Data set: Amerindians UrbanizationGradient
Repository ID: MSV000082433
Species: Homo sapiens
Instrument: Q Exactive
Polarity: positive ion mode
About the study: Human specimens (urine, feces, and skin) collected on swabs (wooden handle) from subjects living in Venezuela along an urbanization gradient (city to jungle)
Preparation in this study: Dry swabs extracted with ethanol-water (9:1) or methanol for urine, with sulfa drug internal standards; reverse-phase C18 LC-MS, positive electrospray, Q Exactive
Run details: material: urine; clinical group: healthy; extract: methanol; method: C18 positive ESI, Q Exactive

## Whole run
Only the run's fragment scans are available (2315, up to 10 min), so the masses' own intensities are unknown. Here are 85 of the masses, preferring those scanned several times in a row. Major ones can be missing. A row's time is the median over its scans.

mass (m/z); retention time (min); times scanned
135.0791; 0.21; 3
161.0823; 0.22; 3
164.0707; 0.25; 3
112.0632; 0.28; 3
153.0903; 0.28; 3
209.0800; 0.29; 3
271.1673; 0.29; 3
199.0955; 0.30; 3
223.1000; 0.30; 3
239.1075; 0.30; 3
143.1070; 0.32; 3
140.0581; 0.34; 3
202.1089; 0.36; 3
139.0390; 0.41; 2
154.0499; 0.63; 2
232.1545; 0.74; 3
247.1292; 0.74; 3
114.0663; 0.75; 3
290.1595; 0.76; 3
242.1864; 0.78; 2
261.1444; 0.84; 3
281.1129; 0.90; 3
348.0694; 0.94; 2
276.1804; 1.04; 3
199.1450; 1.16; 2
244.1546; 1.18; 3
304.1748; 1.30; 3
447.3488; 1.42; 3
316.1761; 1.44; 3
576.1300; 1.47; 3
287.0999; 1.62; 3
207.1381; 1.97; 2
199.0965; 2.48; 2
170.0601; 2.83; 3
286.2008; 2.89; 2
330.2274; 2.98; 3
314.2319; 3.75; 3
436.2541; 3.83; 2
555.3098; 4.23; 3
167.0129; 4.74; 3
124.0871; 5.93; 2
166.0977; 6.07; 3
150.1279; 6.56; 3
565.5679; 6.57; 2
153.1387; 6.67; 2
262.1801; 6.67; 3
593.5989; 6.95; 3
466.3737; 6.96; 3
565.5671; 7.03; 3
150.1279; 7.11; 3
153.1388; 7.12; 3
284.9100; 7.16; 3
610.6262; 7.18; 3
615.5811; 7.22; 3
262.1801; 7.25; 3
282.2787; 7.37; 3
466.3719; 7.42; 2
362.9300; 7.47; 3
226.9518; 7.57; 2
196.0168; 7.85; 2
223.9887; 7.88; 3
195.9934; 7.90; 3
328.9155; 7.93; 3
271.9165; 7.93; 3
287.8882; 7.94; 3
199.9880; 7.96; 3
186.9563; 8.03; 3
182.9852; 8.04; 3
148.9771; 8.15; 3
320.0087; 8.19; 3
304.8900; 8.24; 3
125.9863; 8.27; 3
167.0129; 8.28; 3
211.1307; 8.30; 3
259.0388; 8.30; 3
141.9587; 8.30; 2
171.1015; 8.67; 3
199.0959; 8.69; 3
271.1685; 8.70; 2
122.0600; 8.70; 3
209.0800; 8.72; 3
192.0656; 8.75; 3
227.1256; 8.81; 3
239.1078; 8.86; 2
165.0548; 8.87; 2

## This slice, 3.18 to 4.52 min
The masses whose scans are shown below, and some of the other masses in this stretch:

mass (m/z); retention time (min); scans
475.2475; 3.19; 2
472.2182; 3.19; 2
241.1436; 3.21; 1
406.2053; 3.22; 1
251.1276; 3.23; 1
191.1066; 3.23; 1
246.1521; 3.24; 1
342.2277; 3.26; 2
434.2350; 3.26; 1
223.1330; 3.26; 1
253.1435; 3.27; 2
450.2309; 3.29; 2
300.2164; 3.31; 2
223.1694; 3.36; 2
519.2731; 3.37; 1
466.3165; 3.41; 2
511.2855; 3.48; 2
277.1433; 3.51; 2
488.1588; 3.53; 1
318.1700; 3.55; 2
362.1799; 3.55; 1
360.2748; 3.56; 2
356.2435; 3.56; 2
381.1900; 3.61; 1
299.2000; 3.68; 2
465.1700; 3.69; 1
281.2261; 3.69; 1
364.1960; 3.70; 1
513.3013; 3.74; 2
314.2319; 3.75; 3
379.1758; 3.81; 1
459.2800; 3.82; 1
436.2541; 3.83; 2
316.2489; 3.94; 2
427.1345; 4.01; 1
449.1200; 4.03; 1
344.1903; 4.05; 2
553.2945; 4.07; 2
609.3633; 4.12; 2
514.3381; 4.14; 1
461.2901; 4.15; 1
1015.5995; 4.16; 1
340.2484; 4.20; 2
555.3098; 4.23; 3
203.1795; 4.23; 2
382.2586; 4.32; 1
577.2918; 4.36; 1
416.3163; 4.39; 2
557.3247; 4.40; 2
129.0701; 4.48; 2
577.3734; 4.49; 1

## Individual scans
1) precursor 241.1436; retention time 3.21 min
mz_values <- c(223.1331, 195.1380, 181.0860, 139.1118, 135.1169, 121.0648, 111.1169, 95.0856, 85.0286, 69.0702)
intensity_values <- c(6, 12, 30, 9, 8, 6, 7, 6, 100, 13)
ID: Ion formula C13H21O4+; adduct and structure open. Estimated probability 0.99.
Fragment ions:
- 69.0702 C5H9+
- 85.0286 C4H5O2+
- 95.0856 C7H11+
- 111.1169 C8H15+
- 121.0648 C8H9O+
- 135.1169 C10H15+
- 139.1118 C9H15O+
- 181.0860 C10H13O3+
- 195.1380 C12H19O2+
- 223.1331 C13H19O3+

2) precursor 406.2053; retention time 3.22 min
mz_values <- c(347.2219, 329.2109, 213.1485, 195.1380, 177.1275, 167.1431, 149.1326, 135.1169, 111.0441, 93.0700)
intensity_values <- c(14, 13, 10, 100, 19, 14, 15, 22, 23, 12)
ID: C18H32NO9+; most likely C18H28O9 as [M+NH4]+. No structure assigned. Estimated probability 0.97.
Fragment ions:
- 93.0700 C7H9+
- 111.0441 C6H7O2+
- 135.1169 C10H15+
- 149.1326 C11H17+
- 167.1431 C11H19O+
- 177.1275 C12H17O+
- 195.1380 C12H19O2+
- 213.1485 C12H21O3+

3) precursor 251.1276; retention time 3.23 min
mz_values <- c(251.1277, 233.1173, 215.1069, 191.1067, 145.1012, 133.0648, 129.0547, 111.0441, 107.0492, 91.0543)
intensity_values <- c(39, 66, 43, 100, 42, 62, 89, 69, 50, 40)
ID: Ion formula C14H19O4+; adduct and structure open. Estimated probability 0.99.
Fragment ions:
- 91.0543 C7H7+
- 107.0492 C7H7O+
- 111.0441 C6H7O2+
- 129.0547 C6H9O3+
- 133.0648 C9H9O+
- 145.1012 C11H13+
- 191.1067 C12H15O2+
- 215.1069 C14H15O2+
- 233.1173 C14H17O3+
- 251.1277 C14H19O4+ (precursor)

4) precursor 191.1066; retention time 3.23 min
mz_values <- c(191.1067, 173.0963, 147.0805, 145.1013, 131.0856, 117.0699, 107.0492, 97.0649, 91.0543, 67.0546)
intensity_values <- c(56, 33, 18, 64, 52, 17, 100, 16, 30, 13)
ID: Ion formula C12H15O2+; adduct and structure open. Estimated probability 1.00.
Fragment ions:
- 67.0546 C5H7+
- 91.0543 C7H7+
- 97.0649 C6H9O+
- 107.0492 C7H7O+
- 117.0699 C9H9+
- 131.0856 C10H11+
- 145.1013 C11H13+
- 147.0805 C10H11O+
- 173.0963 C12H13O+
- 191.1067 C12H15O2+ (precursor)

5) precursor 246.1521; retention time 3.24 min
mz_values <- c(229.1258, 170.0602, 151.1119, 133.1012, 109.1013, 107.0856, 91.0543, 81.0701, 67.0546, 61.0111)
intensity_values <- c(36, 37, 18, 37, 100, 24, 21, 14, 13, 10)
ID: Ion formula C12H24NO2S+; adduct and structure open. Estimated probability 0.97.
Fragment ions:
- 61.0111 C2H5S+
- 67.0546 C5H7+
- 81.0701 C6H9+
- 91.0543 C7H7+
- 107.0856 C8H11+
- 109.1013 C8H13+
- 133.1012 C10H13+
- 151.1119 C10H15O+
- 229.1258 C12H21O2S+

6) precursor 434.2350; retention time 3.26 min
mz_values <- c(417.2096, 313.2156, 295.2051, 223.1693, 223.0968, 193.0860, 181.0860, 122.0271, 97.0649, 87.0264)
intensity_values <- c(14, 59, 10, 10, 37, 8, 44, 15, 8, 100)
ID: C24H36NO4S+; most likely C24H35NO4S as [M+H]+. No structure assigned. Estimated probability 0.96. Class: Steroids and steroid derivatives.
Fragment ions:
- 87.0264 C4H7S+
- 97.0649 C6H9O+
- 122.0271 C3H8NO2S+
- 181.0860 C10H13O3+
- 193.0860 C11H13O3+
- 223.0968 C12H15O4+
- 223.1693 C14H23O2+
- 295.2051 C21H27O+
- 313.2156 C21H29O2+
- 417.2096 C24H33O4S+
Structure candidates for C24H35NO4S [M+H]+, most likely first:
- CC(=O)C1C(SCC(N)C(=O)O)CC2C3CCC4=CC(=O)CCC4(C)C3CCC21C (0.08)
- CC(=O)C1CCC2C3CCC4=CC(=O)CC(SCC(N)C(=O)O)C4(C)C3CCC12C (in silico) (0.03)
- other (0.89)

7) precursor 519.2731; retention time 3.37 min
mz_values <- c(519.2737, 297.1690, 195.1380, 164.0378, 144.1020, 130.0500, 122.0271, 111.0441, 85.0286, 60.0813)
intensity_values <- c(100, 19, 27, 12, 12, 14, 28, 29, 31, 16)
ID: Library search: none. Candidate ion formulas, none certain: C24H43N2O8S+ 0.20. Fragments with one fitting formula: 144.1020 C7H14NO2+, 130.0500 C5H8NO3+, 111.0441 C6H7O2+, 85.0286 C4H5O2+, 60.0813 C3H10N+.

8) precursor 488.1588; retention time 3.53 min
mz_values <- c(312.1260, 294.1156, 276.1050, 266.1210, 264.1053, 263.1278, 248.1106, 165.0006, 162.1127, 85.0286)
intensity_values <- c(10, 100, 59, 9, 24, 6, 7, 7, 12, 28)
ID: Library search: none. Candidate ion formulas, none certain: C21H30NO10S+ 0.80. If C21H30NO10S+: assigned ions: 312.1260 C15H22NO4S+, 294.1156 C15H20NO3S+, 276.1050 C15H18NO2S+, 266.1210 C14H20NO2S+, 264.1053 C14H18NO2S+, 263.1278 C15H19O4+, 248.1106 C14H18NOS+, 165.0006 C8H5O2S+, 162.1127 C7H16NO3+, 85.0286 C4H5O2+. Precursor loses C6H8O6 to 312.1260.

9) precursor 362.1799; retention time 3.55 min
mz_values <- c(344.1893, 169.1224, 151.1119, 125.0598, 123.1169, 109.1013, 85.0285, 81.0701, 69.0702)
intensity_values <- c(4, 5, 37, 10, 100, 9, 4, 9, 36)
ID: C16H28NO8+; most likely C16H24O8 as [M+NH4]+. No structure assigned. Estimated probability 0.97.
Fragment ions:
- 69.0702 C5H9+
- 81.0701 C6H9+
- 85.0285 C4H5O2+
- 109.1013 C8H13+
- 123.1169 C9H15+
- 125.0598 C7H9O2+
- 151.1119 C10H15O+
- 169.1224 C10H17O2+
Structure candidates for C16H24O8 [M+NH4]+, most likely first:
- CC(C)=CCCC(C)=CC(=O)OC1OC(C(=O)O)C(O)C(O)C1O (in silico) (0.09)
- CC(C)=CC1C(C(=O)OC2OC(C(=O)O)C(O)C(O)C2O)C1(C)C (0.03)
- other (0.88)

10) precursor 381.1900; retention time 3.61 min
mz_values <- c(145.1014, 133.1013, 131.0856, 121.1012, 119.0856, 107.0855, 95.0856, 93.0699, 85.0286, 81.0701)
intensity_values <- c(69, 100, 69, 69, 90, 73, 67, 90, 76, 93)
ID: C20H29O7+; most likely C20H28O7 as [M+H]+. No structure assigned. Estimated probability 0.82.
Fragment ions:
- 81.0701 C6H9+
- 85.0286 C4H5O2+
- 93.0699 C7H9+
- 95.0856 C7H11+
- 107.0855 C8H11+
- 119.0856 C9H11+
- 121.1012 C9H13+
- 131.0856 C10H11+
- 133.1013 C10H13+
- 145.1014 C11H13+

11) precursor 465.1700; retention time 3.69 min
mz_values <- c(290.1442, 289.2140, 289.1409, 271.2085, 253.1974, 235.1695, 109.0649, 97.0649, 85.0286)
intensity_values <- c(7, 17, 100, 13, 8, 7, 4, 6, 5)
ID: C21H30NaO10+; most likely C21H30O10 as [M+Na]+. No structure assigned. Estimated probability 0.85.
Fragment ions:
- 85.0286 C4H5O2+
- 97.0649 C6H9O+
- 109.0649 C7H9O+
- 235.1695 C15H23O2+
- 289.1409 C15H22NaO4+

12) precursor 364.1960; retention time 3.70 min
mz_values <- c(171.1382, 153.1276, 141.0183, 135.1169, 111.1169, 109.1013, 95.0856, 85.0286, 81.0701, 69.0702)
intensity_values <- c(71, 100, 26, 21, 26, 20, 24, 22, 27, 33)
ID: C16H30NO8+; most likely C16H26O8 as [M+NH4]+. No structure assigned. Estimated probability 0.93.
Fragment ions:
- 69.0702 C5H9+
- 81.0701 C6H9+
- 85.0286 C4H5O2+
- 95.0856 C7H11+
- 109.1013 C8H13+
- 111.1169 C8H15+
- 135.1169 C10H15+
- 141.0183 C6H5O4+
- 153.1276 C10H17O+
- 171.1382 C10H19O2+

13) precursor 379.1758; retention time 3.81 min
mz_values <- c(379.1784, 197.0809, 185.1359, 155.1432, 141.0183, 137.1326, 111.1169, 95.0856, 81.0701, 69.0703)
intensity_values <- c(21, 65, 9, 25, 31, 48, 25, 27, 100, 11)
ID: Best ion formula, uncertain: C20H27O7+. Estimated probability 0.61.
Fragment ions:
- 69.0703 C5H9+
- 81.0701 C6H9+
- 95.0856 C7H11+
- 111.1169 C8H15+
- 137.1326 C10H17+
- 141.0183 C6H5O4+
- 155.1432 C10H19O+
- 197.0809 C10H13O4+
- 379.1784 C20H27O7+ (precursor)

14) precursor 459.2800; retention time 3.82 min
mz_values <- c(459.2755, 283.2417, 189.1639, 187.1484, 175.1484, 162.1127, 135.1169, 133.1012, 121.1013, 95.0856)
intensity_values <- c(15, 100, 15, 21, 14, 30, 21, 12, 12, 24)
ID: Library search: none. No formula scored well. Fragments with one fitting formula: 162.1127 C7H16NO3+, 135.1169 C10H15+, 133.1012 C10H13+, 121.1013 C9H13+, 95.0856 C7H11+.

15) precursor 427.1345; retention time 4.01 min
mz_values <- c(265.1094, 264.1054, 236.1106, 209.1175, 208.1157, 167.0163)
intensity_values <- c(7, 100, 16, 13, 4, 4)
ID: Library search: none. Candidate ion formulas, none certain: C19H27N2O5S2+ 0.18.

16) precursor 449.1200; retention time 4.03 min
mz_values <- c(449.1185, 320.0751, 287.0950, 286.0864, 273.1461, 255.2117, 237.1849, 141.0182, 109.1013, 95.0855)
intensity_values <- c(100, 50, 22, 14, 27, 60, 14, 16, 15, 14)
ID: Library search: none. No formula scored well. Fragments with one fitting formula: 109.1013 C8H13+, 95.0855 C7H11+.

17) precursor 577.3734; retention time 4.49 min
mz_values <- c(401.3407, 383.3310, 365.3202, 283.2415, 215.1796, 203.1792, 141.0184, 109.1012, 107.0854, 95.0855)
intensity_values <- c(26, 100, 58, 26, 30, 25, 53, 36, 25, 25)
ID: Best ion formula, uncertain: C33H53O8+. Estimated probability 0.74. Class: Steroids and steroid derivatives.
Fragment ions:
- 95.0855 C7H11+
- 107.0854 C8H11+
- 109.1012 C8H13+
- 141.0184 C6H5O4+
- 203.1792 C15H23+
- 215.1796 C16H23+
- 283.2415 C21H31+
- 365.3202 C27H41+
- 383.3310 C27H43O+
- 401.3407 C27H45O2+

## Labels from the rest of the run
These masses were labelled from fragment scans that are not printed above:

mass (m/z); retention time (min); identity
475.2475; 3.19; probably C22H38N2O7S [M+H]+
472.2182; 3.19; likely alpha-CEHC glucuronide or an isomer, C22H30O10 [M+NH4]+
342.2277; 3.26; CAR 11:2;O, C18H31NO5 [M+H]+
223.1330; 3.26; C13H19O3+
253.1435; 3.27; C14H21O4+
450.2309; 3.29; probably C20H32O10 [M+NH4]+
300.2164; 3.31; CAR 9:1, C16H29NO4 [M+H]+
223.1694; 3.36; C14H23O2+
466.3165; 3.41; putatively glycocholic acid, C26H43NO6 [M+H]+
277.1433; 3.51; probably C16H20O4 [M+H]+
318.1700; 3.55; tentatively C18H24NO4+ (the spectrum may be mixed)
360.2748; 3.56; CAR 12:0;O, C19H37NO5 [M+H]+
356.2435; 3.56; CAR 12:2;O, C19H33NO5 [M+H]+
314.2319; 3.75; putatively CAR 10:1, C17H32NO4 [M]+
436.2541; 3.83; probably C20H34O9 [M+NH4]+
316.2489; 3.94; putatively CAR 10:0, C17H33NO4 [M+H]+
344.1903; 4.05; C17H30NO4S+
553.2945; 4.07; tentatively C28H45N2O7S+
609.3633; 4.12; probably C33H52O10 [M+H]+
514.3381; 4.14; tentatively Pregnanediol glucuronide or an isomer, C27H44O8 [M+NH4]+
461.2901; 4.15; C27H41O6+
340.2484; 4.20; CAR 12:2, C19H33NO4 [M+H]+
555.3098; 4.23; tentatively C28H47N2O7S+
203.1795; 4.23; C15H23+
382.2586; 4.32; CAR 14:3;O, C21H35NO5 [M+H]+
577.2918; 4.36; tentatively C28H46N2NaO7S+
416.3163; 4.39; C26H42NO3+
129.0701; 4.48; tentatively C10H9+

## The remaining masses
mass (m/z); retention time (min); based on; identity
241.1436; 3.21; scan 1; C13H21O4+
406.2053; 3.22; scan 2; probably C18H28O9 [M+NH4]+
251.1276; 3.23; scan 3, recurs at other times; C14H19O4+ (perhaps background, or a peak's tail)
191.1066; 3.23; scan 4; C12H15O2+
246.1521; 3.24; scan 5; C12H24NO2S+
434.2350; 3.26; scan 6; probably C24H35NO4S [M+H]+
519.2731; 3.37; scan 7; unknown
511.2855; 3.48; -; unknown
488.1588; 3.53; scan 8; unknown
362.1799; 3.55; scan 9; probably C16H24O8 [M+NH4]+
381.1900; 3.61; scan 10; probably C20H28O7 [M+H]+
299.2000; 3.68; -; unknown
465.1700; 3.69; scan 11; probably C21H30O10 [M+Na]+
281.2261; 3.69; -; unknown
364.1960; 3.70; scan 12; probably C16H26O8 [M+NH4]+
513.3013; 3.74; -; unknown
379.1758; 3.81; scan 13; tentatively C20H27O7+
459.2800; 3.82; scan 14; unknown
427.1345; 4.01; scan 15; unknown
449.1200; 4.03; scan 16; unknown
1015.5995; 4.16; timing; probably [2M+Na]+ of the molecule that gives 514.3381 (tentatively Pregnanediol glucuronide or an isomer)
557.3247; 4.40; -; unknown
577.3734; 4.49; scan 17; tentatively C33H53O8+

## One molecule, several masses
- At 4.14 min, 2 masses probably come from one molecule, tentatively Pregnanediol glucuronide or an isomer (C27H44O8): 514.3381 [M+NH4]+ and 1015.5995 [2M+Na]+.